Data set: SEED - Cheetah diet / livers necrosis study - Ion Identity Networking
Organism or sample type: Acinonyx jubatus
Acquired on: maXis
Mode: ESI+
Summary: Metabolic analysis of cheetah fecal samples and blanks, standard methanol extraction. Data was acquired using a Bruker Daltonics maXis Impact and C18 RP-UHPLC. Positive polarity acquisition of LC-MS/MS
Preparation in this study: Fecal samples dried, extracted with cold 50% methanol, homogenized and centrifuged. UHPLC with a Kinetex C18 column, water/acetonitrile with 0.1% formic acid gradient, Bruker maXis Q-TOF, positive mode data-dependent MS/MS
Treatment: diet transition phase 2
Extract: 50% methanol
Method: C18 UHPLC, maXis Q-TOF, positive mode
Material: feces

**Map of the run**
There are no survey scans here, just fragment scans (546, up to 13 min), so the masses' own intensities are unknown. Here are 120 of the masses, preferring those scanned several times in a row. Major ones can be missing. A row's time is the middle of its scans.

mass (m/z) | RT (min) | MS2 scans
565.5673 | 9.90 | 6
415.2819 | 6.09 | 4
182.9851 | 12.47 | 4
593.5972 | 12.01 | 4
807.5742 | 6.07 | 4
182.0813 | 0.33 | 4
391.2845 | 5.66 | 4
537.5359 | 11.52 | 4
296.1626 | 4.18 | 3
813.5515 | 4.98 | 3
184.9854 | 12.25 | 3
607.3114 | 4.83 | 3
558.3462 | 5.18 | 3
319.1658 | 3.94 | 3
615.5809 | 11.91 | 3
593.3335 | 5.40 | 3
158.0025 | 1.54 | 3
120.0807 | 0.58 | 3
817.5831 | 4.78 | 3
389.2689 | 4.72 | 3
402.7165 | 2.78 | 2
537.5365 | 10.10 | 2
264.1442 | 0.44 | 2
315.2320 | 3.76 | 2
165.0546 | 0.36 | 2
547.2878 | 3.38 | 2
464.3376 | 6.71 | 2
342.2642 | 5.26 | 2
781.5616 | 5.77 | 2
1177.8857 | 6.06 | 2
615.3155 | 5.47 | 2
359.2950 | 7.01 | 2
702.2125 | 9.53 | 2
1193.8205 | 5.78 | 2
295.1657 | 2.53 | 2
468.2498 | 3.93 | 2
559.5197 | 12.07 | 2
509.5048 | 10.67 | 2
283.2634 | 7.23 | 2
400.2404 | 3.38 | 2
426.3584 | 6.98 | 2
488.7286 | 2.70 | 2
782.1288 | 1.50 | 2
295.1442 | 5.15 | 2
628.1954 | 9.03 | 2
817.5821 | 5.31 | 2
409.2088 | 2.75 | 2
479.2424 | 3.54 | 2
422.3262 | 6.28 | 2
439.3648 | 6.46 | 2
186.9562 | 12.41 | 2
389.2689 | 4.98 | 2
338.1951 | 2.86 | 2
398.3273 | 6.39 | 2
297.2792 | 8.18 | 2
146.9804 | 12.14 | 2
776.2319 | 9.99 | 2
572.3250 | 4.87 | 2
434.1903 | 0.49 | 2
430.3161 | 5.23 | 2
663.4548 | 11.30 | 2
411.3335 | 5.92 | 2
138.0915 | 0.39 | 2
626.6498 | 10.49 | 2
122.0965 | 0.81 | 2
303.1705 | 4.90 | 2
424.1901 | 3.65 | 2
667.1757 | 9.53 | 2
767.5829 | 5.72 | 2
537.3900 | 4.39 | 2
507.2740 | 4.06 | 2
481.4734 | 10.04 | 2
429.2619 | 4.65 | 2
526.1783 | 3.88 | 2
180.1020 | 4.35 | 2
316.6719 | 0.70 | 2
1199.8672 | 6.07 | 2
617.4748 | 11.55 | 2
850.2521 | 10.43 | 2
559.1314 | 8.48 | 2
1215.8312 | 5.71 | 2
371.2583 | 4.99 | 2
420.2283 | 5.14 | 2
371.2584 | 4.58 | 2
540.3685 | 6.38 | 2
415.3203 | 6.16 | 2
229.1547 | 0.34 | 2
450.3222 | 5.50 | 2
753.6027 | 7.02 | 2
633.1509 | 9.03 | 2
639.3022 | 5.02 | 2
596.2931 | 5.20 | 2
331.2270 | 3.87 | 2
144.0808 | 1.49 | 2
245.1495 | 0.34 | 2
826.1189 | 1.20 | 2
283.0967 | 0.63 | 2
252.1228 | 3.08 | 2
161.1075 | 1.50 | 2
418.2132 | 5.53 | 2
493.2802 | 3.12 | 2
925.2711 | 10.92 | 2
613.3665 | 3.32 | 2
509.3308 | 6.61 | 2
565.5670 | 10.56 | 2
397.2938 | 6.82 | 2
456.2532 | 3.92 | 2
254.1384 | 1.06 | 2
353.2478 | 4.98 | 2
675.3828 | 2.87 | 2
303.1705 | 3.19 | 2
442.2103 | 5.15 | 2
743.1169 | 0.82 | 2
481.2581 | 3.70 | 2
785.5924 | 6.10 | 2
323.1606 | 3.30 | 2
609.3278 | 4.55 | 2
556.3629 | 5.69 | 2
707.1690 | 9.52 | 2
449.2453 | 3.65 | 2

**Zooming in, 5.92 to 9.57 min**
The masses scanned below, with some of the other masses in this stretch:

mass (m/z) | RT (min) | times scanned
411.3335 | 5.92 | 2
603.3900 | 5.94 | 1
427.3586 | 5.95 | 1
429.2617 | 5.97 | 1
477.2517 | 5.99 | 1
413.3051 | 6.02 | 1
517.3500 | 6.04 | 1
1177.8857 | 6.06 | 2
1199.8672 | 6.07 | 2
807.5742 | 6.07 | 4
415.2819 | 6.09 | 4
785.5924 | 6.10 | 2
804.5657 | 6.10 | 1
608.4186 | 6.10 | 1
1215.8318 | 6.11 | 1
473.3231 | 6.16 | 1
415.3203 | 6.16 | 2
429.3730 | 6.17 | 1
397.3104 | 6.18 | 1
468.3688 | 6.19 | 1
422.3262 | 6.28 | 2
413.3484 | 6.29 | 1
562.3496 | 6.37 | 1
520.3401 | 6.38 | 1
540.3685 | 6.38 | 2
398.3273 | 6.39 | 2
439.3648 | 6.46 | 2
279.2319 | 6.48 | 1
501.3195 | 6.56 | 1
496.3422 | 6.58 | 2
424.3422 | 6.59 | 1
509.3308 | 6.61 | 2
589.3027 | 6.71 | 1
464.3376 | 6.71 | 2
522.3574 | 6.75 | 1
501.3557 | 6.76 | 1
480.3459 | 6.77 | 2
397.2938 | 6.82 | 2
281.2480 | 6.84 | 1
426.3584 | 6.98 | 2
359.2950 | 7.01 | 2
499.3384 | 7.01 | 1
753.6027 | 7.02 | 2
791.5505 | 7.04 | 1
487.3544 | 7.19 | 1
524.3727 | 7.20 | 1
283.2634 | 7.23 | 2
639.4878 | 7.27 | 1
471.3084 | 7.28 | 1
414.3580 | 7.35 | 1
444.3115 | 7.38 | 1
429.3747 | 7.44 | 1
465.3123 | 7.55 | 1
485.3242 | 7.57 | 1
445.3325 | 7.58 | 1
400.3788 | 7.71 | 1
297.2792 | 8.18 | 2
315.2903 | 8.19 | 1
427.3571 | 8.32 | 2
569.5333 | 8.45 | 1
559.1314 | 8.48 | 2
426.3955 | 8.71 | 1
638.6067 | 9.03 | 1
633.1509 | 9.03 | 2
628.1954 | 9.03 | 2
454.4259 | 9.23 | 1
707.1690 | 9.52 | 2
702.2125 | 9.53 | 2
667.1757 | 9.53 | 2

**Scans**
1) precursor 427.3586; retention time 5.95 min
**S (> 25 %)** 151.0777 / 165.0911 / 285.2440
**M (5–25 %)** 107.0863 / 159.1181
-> Best ion formula, uncertain: C29H47O2+. This scan alone may not settle the call.

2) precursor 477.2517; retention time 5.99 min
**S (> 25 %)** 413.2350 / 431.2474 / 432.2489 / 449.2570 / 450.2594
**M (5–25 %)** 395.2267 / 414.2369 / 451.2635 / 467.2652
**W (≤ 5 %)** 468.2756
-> Neutral losses: CO to 449.2570, CH2O2 to 431.2474, CH2O2 + H2O to 413.2350.

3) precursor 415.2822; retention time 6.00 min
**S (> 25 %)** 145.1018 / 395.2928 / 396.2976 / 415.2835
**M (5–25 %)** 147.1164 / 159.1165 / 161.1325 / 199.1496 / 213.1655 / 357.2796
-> Best ion formula, uncertain: C24H40NaO4+.
Peaks: 145.1018 = C11H13+ | 147.1164 = C11H15+ | 159.1165 = C12H15+ | 161.1325 = C12H17+ | 357.2796 = C24H37O2+ | 415.2835 = C24H40NaO4+ precursor

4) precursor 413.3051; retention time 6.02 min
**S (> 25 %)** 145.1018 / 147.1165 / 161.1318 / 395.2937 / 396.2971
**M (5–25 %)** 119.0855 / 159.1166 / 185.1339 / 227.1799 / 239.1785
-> The ion is C27H41O3+. Class: Steroids and steroid derivatives.
Peaks: 119.0855 = C9H11+ | 145.1018 = C11H13+ | 147.1165 = C11H15+ | 159.1166 = C12H15+ | 161.1318 = C12H17+ | 227.1799 = C17H23+ (loss of C10H18O3) | 395.2937 = C27H39O2+ (loss of H2O)

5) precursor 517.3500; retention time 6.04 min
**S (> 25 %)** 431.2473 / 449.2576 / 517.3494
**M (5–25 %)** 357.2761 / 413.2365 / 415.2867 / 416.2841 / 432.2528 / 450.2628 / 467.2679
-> Best ion formula, uncertain: C29H50NaO6+. Some main peaks are unassigned, so the spectrum may be mixed.

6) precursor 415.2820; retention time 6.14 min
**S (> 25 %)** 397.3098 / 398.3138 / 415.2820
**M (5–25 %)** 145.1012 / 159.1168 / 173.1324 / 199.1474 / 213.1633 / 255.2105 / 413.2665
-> The ion is C24H40NaO4+. May be an in-source fragment.
Peaks: 145.1012 = C11H13+ | 159.1168 = C12H15+ | 173.1324 = C13H17+ | 199.1474 = C15H19+ | 213.1633 = C16H21+ | 255.2105 = C19H27+ | 415.2820 = C24H40NaO4+ precursor

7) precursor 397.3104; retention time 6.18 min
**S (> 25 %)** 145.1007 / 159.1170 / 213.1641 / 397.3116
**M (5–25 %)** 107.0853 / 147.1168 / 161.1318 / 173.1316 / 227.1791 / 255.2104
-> The ion is C27H41O2+.
Peaks: 107.0853 = C8H11+ | 145.1007 = C11H13+ | 147.1168 = C11H15+ | 159.1170 = C12H15+ | 161.1318 = C12H17+ | 173.1316 = C13H17+ | 213.1641 = C16H21+ (loss of C11H20O2) | 227.1791 = C17H23+ (loss of C10H18O2) | 255.2104 = C19H27+ (loss of C8H14O2) | 397.3116 = C27H41O2+ precursor

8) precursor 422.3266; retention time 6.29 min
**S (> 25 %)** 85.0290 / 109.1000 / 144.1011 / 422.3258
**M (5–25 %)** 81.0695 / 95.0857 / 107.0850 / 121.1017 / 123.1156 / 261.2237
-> Best ion formula, uncertain: C25H44NO4+. The call may need more than this one scan.
Peaks: 81.0695 = C6H9+ | 85.0290 = C4H5O2+ | 95.0857 = C7H11+ | 107.0850 = C8H11+ | 121.1017 = C9H13+ | 144.1011 = C7H14NO2+ | 422.3258 = C25H44NO4+ precursor

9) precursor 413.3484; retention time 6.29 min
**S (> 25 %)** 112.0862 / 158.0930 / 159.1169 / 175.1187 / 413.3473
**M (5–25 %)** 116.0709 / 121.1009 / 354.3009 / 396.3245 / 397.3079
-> Tentatively C16:0 N-Acyl Arginine, CCCCCCCCCCCCCCCC(=O)NC(CCCN=C(N)N)C(=O)O or a related isomer (C22H44N4O3, [M+H]+). Class: Carboxylic acids and derivatives.
Peaks: 112.0862 = C5H10N3+ | 116.0709 = C5H10NO2+ | 121.1009 = C9H13+ | 158.0930 = C6H12N3O2+ | 159.1169 = C12H15+ | 175.1187 = C6H15N4O2+ | 354.3009 = C21H40NO3+ (loss of CH5N3) | 413.3473 = C22H45N4O3+ precursor

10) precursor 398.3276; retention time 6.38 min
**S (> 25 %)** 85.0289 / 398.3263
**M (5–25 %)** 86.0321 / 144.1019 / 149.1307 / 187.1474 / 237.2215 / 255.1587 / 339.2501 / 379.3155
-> Likely formula C23H44NO4 ([M]+, ion C23H44NO4+). Class: Fatty Acyls.
Peaks: 85.0289 = C4H5O2+ | 144.1019 = C7H14NO2+ | 187.1474 = C14H19+ | 237.2215 = C16H29O+ (loss of C7H15NO3) | 255.1587 = C14H23O4+ (loss of C9H21N) | 398.3263 = C23H44NO4+ precursor

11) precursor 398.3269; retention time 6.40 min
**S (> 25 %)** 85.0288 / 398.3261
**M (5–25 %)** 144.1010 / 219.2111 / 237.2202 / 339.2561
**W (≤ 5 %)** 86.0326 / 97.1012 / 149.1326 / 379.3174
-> The ion is C23H44NO4+. Class: Fatty Acyls. This scan alone may not settle the call.
Peaks: 85.0288 = C4H5O2+ | 97.1012 = C7H13+ | 219.2111 = C16H27+ (loss of C7H17NO4) | 398.3261 = C23H44NO4+ precursor

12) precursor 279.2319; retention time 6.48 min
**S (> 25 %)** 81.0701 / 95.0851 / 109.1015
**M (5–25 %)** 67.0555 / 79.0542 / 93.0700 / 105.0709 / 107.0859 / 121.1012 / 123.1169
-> Probably FA 18:3, C18H30O2, as [M+H]+.
Peaks: 79.0542 = C6H7+ | 81.0701 = C6H9+ (loss of C12H22O2) | 93.0700 = C7H9+ (loss of C11H22O2) | 95.0851 = C7H11+ (loss of C11H20O2) | 105.0709 = C8H9+ (loss of C10H22O2) | 107.0859 = C8H11+ (loss of C10H20O2) | 109.1015 = C8H13+ (loss of C10H18O2) | 121.1012 = C9H13+ (loss of C9H18O2) | 123.1169 = C9H15+ (loss of C9H16O2)

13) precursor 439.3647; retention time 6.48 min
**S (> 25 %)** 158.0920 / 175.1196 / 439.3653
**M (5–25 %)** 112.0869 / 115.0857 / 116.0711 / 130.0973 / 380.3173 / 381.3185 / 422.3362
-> A weak lead: FA 18:1 amide of arginine, C24H46N4O3, [M+H]+.
Peaks: 112.0869 = C5H10N3+ | 115.0857 = C5H11N2O+ | 116.0711 = C5H10NO2+ | 130.0973 = C5H12N3O+ | 158.0920 = C6H12N3O2+ | 175.1196 = C6H15N4O2+ | 380.3173 = C23H42NO3+ (loss of CH5N3) | 422.3362 = C24H44N3O3+ (loss of NH3) | 439.3653 = C24H47N4O3+ precursor

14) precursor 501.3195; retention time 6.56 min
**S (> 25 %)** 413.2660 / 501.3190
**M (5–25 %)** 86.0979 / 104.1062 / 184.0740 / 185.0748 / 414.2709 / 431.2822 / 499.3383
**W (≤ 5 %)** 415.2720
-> Likely formula C28H46O6 ([M+Na]+, ion C28H46NaO6+).
Possible structures for C28H46O6 [M+Na]+ (probability): CCCC(=O)OC1CCC2(C)C(C1)CC(O)C1C2CC(O)C2(C)C(C(C)CCC(=O)O)CCC12 (in silico) 7% | CC(CCC(=O)OCC=CCO)C1CCC2C3C(O)CC4CC(O)CCC4(C)C3CC(O)C12C 6% | other 87%
Peaks: 413.2660 = C24H38NaO4+ (loss of C4H8O2) | 501.3190 = C28H46NaO6+ precursor

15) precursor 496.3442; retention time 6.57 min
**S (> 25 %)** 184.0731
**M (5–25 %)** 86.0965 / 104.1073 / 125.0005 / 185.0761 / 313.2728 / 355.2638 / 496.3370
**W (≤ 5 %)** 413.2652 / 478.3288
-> Low-mass fragments fit 104.1073 C5H14NO+, 86.0965 C5H12N+.

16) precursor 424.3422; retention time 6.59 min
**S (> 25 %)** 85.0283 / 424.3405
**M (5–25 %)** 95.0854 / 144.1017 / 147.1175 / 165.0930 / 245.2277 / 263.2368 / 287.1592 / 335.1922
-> The ion is C25H46NO4+.
Peaks: 85.0283 = C4H5O2+ | 95.0854 = C7H11+ | 144.1017 = C7H14NO2+ | 147.1175 = C11H15+ | 263.2368 = C18H31O+ (loss of C7H15NO3) | 424.3405 = C25H46NO4+ precursor

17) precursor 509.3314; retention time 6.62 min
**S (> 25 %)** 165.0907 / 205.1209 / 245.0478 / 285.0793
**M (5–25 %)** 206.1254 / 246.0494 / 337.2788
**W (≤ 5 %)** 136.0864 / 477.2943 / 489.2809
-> Likely formula C29H48O5S ([M+H]+, ion C29H49O5S+).
Possible structures for C29H48O5S [M+H]+ (probability): Cc1c(C)c2c(c(C)c1OS(=O)(=O)O)CCC(C)(C=CCC(C)CCCC(C)CCCC(C)C)O2 (in silico) 10% | other 90%
Peaks: 165.0907 = C10H13O2+ | 245.0478 = C10H13O5S+ | 285.0793 = C13H17O5S+

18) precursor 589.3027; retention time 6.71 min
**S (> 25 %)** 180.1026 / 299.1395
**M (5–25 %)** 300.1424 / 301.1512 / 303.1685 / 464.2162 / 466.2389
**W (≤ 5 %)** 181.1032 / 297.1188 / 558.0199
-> Tentatively C=CC1=C(C)C(Cc2[nH]c(Cc3[nH]c(C=C4NC(=O)C(C)=C4CC)c(C)c3CCC(=O)O)c(CCC(=O)O)c2C)NC1=O or a related isomer (C33H40N4O6, [M+H]+).
Peaks: 180.1026 = C10H14NO2+ | 299.1395 = C17H19N2O3+ | 301.1512 = C12H21N4O5+ | 464.2162 = C26H30N3O5+ (loss of C7H11NO) | 466.2389 = C31H32NO3+ (loss of C2H9N3O3)

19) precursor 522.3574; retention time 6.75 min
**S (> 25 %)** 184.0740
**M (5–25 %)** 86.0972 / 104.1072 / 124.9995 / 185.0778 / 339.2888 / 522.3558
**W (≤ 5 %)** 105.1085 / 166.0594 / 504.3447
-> [M+H]+ of LPC 18:1, C26H52NO7P (rule-based lipid annotation). The chain is known only by its carbons and double bonds.
Peaks: 86.0972 = C5H12N+ | 104.1072 = C5H14NO+ | 124.9995 = C2H6O4P+ | 184.0740 = C5H15NO4P+ | 339.2888 = C21H39O3+ (loss of C5H14NO4P) | 504.3447 = C26H51NO6P+ (loss of H2O) | 522.3558 = C26H53NO7P+ precursor

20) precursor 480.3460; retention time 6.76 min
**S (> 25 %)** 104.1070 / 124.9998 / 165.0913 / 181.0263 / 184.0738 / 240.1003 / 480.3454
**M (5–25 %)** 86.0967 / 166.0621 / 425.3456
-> Likely formula C24H50NO6P ([M+H]+, ion C24H51NO6P+).
Peaks: 86.0967 = C5H12N+ | 104.1070 = C5H14NO+ | 124.9998 = C2H6O4P+ | 165.0913 = C10H13O2+ | 166.0621 = C5H13NO3P+ | 181.0263 = C5H10O5P+ | 184.0738 = C5H15NO4P+ | 240.1003 = C8H19NO5P+ | 480.3454 = C24H51NO6P+ precursor

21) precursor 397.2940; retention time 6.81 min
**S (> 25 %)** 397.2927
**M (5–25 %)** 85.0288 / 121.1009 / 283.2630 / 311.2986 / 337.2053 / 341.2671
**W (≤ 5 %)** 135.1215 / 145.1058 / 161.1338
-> A weak lead: MG 18:0;O, C21H42O5, [M+Na]+. This ion alone may not settle the call.
Peaks: 85.0288 = C4H5O2+ | 121.1009 = C9H13+ | 283.2630 = C18H35O2+ (loss of C3H7NaO3) | 341.2671 = C18H38NaO4+ (loss of C3H4O) | 397.2927 = C21H42NaO5+ precursor

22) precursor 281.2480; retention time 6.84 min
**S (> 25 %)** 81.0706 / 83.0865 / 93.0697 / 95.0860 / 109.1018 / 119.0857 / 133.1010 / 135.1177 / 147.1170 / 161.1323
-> The ion is C18H33O2+.
Peaks: 81.0706 = C6H9+ | 83.0865 = C6H11+ (loss of C12H22O2) | 93.0697 = C7H9+ (loss of C11H24O2) | 95.0860 = C7H11+ (loss of C11H22O2) | 109.1018 = C8H13+ (loss of C10H20O2) | 119.0857 = C9H11+ | 133.1010 = C10H13+ | 135.1177 = C10H15+ (loss of C8H18O2) | 147.1170 = C11H15+

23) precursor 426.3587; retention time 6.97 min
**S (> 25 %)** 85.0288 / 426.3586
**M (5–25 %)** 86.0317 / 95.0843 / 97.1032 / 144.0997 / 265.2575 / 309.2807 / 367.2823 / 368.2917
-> A weak lead: CAR 18:1, C25H48NO4, [M]+. This scan alone may not settle the call.
Peaks: 85.0288 = C4H5O2+ | 426.3586 = C25H48NO4+ precursor

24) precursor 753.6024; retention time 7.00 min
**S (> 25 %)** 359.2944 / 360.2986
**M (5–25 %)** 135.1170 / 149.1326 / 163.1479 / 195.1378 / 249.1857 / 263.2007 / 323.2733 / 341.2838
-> The ion is C48H81O6+.
Peaks: 135.1170 = C10H15+ | 149.1326 = C11H17+ | 163.1479 = C12H19+ | 195.1378 = C12H19O2+ | 249.1857 = C16H25O2+ | 263.2007 = C17H27O2+ | 323.2733 = C24H35+ | 341.2838 = C24H37O+ | 359.2944 = C24H39O2+

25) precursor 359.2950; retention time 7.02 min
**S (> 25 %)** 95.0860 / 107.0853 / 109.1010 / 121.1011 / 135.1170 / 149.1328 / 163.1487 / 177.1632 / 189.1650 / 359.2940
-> The ion is C24H39O2+.
Peaks: 95.0860 = C7H11+ | 107.0853 = C8H11+ | 109.1010 = C8H13+ | 121.1011 = C9H13+ | 135.1170 = C10H15+ | 149.1328 = C11H17+ | 163.1487 = C12H19+ (loss of C12H20O2) | 177.1632 = C13H21+ (loss of C11H18O2) | 359.2940 = C24H39O2+ precursor

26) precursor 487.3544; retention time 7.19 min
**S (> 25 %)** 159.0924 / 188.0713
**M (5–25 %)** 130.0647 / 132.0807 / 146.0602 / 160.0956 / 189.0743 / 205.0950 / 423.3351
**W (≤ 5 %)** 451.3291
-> Likely formula C29H46N2O4 ([M+H]+, ion C29H47N2O4+). Class: Carboxylic acids and derivatives.
Possible structures for C29H46N2O4 [M+H]+ (probability): CCCCCCC(O)CCCCCCCCCCC(=O)NC(Cc1c[nH]c2ccccc12)C(=O)O (in silico) 9% | CCCCCCCCCC(O)CCCCCCCC(=O)NC(Cc1c[nH]c2ccccc12)C(=O)O (in silico) 6% | CCCCCCCC(O)CCCCCCCCCC(=O)NC(Cc1c[nH]c2ccccc12)C(=O)O (in silico) 5% | other 80%
Peaks: 130.0647 = C9H8N+ | 132.0807 = C9H10N+ | 146.0602 = C9H8NO+ | 159.0924 = C10H11N2+ | 188.0713 = C11H10NO2+

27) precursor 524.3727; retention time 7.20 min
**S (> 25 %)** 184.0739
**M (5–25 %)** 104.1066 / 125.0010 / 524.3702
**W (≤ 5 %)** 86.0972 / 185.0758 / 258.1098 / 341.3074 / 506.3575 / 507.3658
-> lysophosphatidylcholine; LPC 18:0; C26H54NO7P; [M+H]+.
Peaks: 104.1066 = C5H14NO+ | 184.0739 = C5H15NO4P+ | 524.3702 = C26H55NO7P+ precursor

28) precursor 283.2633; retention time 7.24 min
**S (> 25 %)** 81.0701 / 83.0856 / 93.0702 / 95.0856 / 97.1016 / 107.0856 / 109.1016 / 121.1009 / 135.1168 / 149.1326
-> The ion is C18H35O2+.
Peaks: 81.0701 = C6H9+ | 83.0856 = C6H11+ | 93.0702 = C7H9+ | 95.0856 = C7H11+ (loss of C11H24O2) | 97.1016 = C7H13+ (loss of C11H22O2) | 107.0856 = C8H11+ | 109.1016 = C8H13+ (loss of C10H22O2) | 121.1009 = C9H13+ | 135.1168 = C10H15+ | 149.1326 = C11H17+

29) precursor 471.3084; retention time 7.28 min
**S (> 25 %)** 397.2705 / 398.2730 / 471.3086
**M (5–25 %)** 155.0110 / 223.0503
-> The ion is C27H44NaO5+.
Peaks: 397.2705 = C24H38NaO3+ (loss of C3H6O2) | 471.3086 = C27H44NaO5+ precursor

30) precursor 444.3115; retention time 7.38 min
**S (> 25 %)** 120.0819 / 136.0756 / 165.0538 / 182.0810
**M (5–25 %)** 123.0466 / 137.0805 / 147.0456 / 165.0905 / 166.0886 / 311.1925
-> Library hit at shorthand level: FA 18:2 amide of tyrosine | C27H41NO4 | [M+H]+.
Peaks: 136.0756 = C8H10NO+ | 165.0538 = C9H9O3+ | 182.0810 = C9H12NO3+

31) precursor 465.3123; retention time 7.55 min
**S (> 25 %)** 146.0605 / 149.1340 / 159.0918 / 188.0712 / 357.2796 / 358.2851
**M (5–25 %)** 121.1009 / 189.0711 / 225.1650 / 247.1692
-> Low-mass fragments fit 159.0918 C10H11N2+, 121.1009 C9H13+.

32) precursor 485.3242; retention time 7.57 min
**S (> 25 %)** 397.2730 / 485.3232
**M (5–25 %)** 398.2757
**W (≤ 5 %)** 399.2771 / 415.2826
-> Likely formula C28H46O5 ([M+Na]+, ion C28H46NaO5+).
Possible structures for C28H46O5 [M+Na]+ (probability): CCCC(=O)OC1CCC2(C)C(C1)CC(O)C1C2CCC2(C)C(C(C)CCC(=O)O)CCC12 (in silico) 6% | CC(CCC(=O)OCC=CCO)C1CCC2C3CCC4CC(O)CCC4(C)C3CC(O)C12C 4% | CCCC(=O)OC1CCC2(C)C(CCC3C2CC(O)C2(C)C(C(C)CCC(=O)O)CCC32)C1 (in silico) 4% | other 86%

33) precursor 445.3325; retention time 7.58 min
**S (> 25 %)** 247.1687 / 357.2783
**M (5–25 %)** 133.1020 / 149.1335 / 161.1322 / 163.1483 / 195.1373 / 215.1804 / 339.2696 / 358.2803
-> Tentatively CC(CCC(=O)OCC=CCO)C1CCC2C3CCC4CC(O)CCC4(C)C3CC(O)C12C (C28H46O5, [M+H-H2O]+). Class: Steroids and steroid derivatives.
Possible structures for C28H46O5 [M+H-H2O]+ (probability): CC(CCC(=O)OCC=CCO)C1CCC2C3CCC4CC(O)CCC4(C)C3CC(O)C12C 57% | CC(CCC(=O)OCC=CCO)C1CCC2C3C(O)CC4CC(O)CCC4(C)C3CCC12C 16% | other 27%
Peaks: 133.1020 = C10H13+ | 149.1335 = C11H17+ | 161.1322 = C12H17+ | 163.1483 = C12H19+ | 195.1373 = C12H19O2+ | 215.1804 = C16H23+ | 247.1687 = C16H23O2+ (loss of C12H22O2) | 339.2696 = C24H35O+ (loss of C4H10O3) | 357.2783 = C24H37O2+ (loss of C4H8O2)

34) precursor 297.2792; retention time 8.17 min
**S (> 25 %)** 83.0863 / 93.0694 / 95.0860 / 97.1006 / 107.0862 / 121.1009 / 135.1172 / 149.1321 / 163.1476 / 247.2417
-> Likely formula C19H36O2 ([M+H]+, ion C19H37O2+).
Peaks: 83.0863 = C6H11+ | 93.0694 = C7H9+ | 95.0860 = C7H11+ | 97.1006 = C7H13+ | 107.0862 = C8H11+ | 121.1009 = C9H13+ | 135.1172 = C10H15+ | 149.1321 = C11H17+ | 163.1476 = C12H19+ | 247.2417 = C18H31+

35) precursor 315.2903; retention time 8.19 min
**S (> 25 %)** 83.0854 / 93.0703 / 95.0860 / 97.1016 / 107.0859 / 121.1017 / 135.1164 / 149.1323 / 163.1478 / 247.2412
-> Likely formula C19H38O3 ([M+H]+, ion C19H39O3+).
Peaks: 83.0854 = C6H11+ | 93.0703 = C7H9+ | 95.0860 = C7H11+ | 97.1016 = C7H13+ | 107.0859 = C8H11+ | 121.1017 = C9H13+ | 135.1164 = C10H15+ | 149.1323 = C11H17+ | 163.1478 = C12H19+ | 247.2412 = C18H31+

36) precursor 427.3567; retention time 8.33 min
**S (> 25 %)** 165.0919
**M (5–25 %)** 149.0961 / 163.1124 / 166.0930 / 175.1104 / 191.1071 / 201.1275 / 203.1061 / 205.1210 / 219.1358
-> Likely formula C29H46O2 ([M+H]+, ion C29H47O2+). Class: Prenol lipids. This scan alone may not settle the call.
Peaks: 149.0961 = C10H13O+ | 163.1124 = C11H15O+ | 165.0919 = C10H13O2+ | 191.1071 = C12H15O2+ | 201.1275 = C14H17O+ | 203.1061 = C13H15O2+

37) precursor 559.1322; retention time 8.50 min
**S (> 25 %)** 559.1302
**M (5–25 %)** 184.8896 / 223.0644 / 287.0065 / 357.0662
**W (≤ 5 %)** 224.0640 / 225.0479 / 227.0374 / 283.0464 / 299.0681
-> Reads as siloxane background ion. This scan alone may not settle the call.

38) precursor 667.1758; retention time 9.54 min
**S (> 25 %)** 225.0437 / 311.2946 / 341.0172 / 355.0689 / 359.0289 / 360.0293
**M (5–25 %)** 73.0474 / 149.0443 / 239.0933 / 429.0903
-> Reads as siloxane background ion.

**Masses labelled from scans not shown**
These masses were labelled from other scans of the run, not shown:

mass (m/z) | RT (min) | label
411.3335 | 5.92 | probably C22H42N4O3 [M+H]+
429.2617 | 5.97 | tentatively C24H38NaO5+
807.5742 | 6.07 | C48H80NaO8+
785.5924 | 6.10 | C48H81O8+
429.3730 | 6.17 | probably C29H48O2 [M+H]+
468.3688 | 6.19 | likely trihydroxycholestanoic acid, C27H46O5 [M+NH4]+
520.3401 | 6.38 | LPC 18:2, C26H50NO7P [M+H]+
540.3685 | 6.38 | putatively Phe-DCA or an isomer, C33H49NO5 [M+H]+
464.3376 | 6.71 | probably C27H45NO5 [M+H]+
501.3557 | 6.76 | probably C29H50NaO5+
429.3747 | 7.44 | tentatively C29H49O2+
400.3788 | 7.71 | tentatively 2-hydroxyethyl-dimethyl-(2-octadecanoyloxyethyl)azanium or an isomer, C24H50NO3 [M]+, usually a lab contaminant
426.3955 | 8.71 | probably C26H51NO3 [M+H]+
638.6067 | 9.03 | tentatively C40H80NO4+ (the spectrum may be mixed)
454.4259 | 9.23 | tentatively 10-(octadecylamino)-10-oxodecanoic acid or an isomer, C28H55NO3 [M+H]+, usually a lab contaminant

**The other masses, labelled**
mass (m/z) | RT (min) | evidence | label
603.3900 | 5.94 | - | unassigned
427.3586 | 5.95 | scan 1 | tentatively C29H47O2+
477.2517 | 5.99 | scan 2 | unassigned
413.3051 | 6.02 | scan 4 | C27H41O3+
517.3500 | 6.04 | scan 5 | tentatively C29H50NaO6+ (the spectrum may be mixed)
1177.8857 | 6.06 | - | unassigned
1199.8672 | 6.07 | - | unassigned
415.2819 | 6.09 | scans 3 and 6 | tentatively C24H40NaO4+
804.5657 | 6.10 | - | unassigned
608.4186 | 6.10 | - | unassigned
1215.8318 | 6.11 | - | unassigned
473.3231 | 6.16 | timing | probably [M+Na]+ of the molecule that gives 468.3688 (likely trihydroxycholestanoic acid)
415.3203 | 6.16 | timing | probably [M+H-2H2O]+ of the molecule that gives 468.3688 (likely trihydroxycholestanoic acid)
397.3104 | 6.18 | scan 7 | C27H41O2+
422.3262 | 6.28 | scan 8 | tentatively C25H44NO4+
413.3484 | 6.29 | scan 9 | tentatively C16:0 N-Acyl Arginine or an isomer, C22H44N4O3 [M+H]+
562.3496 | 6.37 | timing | probably [M+Na]+ of the molecule that gives 540.3685 (putatively Phe-DCA or an isomer)
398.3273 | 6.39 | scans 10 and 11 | probably C23H44NO4 [M]+
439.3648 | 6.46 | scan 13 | tentatively FA 18:1 amide of arginine, C24H46N4O3 [M+H]+
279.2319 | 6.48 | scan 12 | likely FA 18:3, C18H30O2 [M+H]+
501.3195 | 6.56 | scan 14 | probably C28H46O6 [M+Na]+
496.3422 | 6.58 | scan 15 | unassigned
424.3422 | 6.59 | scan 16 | C25H46NO4+
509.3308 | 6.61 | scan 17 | probably C29H48O5S [M+H]+
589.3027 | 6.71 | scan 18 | tentatively C=CC1=C(C)C(Cc2[nH]c(Cc3[nH]c(C=C4NC(=O)C(C)=C4CC)c(C)c3CCC(=O)O)c(CCC(=O)O)c2C)NC1=O or an isomer, C33H40N4O6 [M+H]+
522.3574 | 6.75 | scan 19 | LPC 18:1, C26H52NO7P [M+H]+
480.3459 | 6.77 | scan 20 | probably C24H50NO6P [M+H]+
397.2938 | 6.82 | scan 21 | tentatively MG 18:0;O, C21H42O5 [M+Na]+
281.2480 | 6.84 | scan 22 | C18H33O2+
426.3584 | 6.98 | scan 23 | tentatively CAR 18:1, C25H48NO4 [M]+
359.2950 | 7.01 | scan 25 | C24H39O2+
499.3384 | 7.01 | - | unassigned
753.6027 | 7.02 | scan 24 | C48H81O6+
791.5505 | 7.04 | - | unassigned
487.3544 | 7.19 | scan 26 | probably C29H46N2O4 [M+H]+
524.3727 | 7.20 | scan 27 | LPC 18:0, C26H54NO7P [M+H]+
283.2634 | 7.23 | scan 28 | C18H35O2+
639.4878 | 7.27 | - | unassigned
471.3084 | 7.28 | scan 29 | C27H44NaO5+
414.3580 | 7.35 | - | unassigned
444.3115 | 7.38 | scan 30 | putatively FA 18:2 amide of tyrosine, C27H41NO4 [M+H]+
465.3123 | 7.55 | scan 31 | unassigned
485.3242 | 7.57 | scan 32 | probably C28H46O5 [M+Na]+
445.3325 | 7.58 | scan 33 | tentatively CC(CCC(=O)OCC=CCO)C1CCC2C3CCC4CC(O)CCC4(C)C3CC(O)C12C, C28H46O5 [M+H-H2O]+
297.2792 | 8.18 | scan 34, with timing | probably [M+H-H2O]+ of the molecule that gives 315.2903 (C19H38O3)
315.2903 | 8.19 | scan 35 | probably C19H38O3 [M+H]+
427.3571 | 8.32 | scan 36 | probably C29H46O2 [M+H]+
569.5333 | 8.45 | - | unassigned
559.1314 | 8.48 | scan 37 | probably a siloxane background ion
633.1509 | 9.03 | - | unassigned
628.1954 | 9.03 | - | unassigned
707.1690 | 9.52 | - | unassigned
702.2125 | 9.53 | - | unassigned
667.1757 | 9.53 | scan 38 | probably a siloxane background ion

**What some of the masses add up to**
- At 6.19 min, 3 masses probably come from one molecule, likely trihydroxycholestanoic acid (C27H46O5): 468.3688 [M+NH4]+, 473.3231 [M+Na]+ and 415.3203 [M+H-2H2O]+.
- At 6.38 min, 2 masses probably come from one molecule, putatively Phe-DCA or an isomer (C33H49NO5): 540.3685 [M+H]+ and 562.3496 [M+Na]+.
- At 8.19 min, 2 masses probably come from one molecule, C19H38O3: 315.2903 [M+H]+ and 297.2792 [M+H-H2O]+.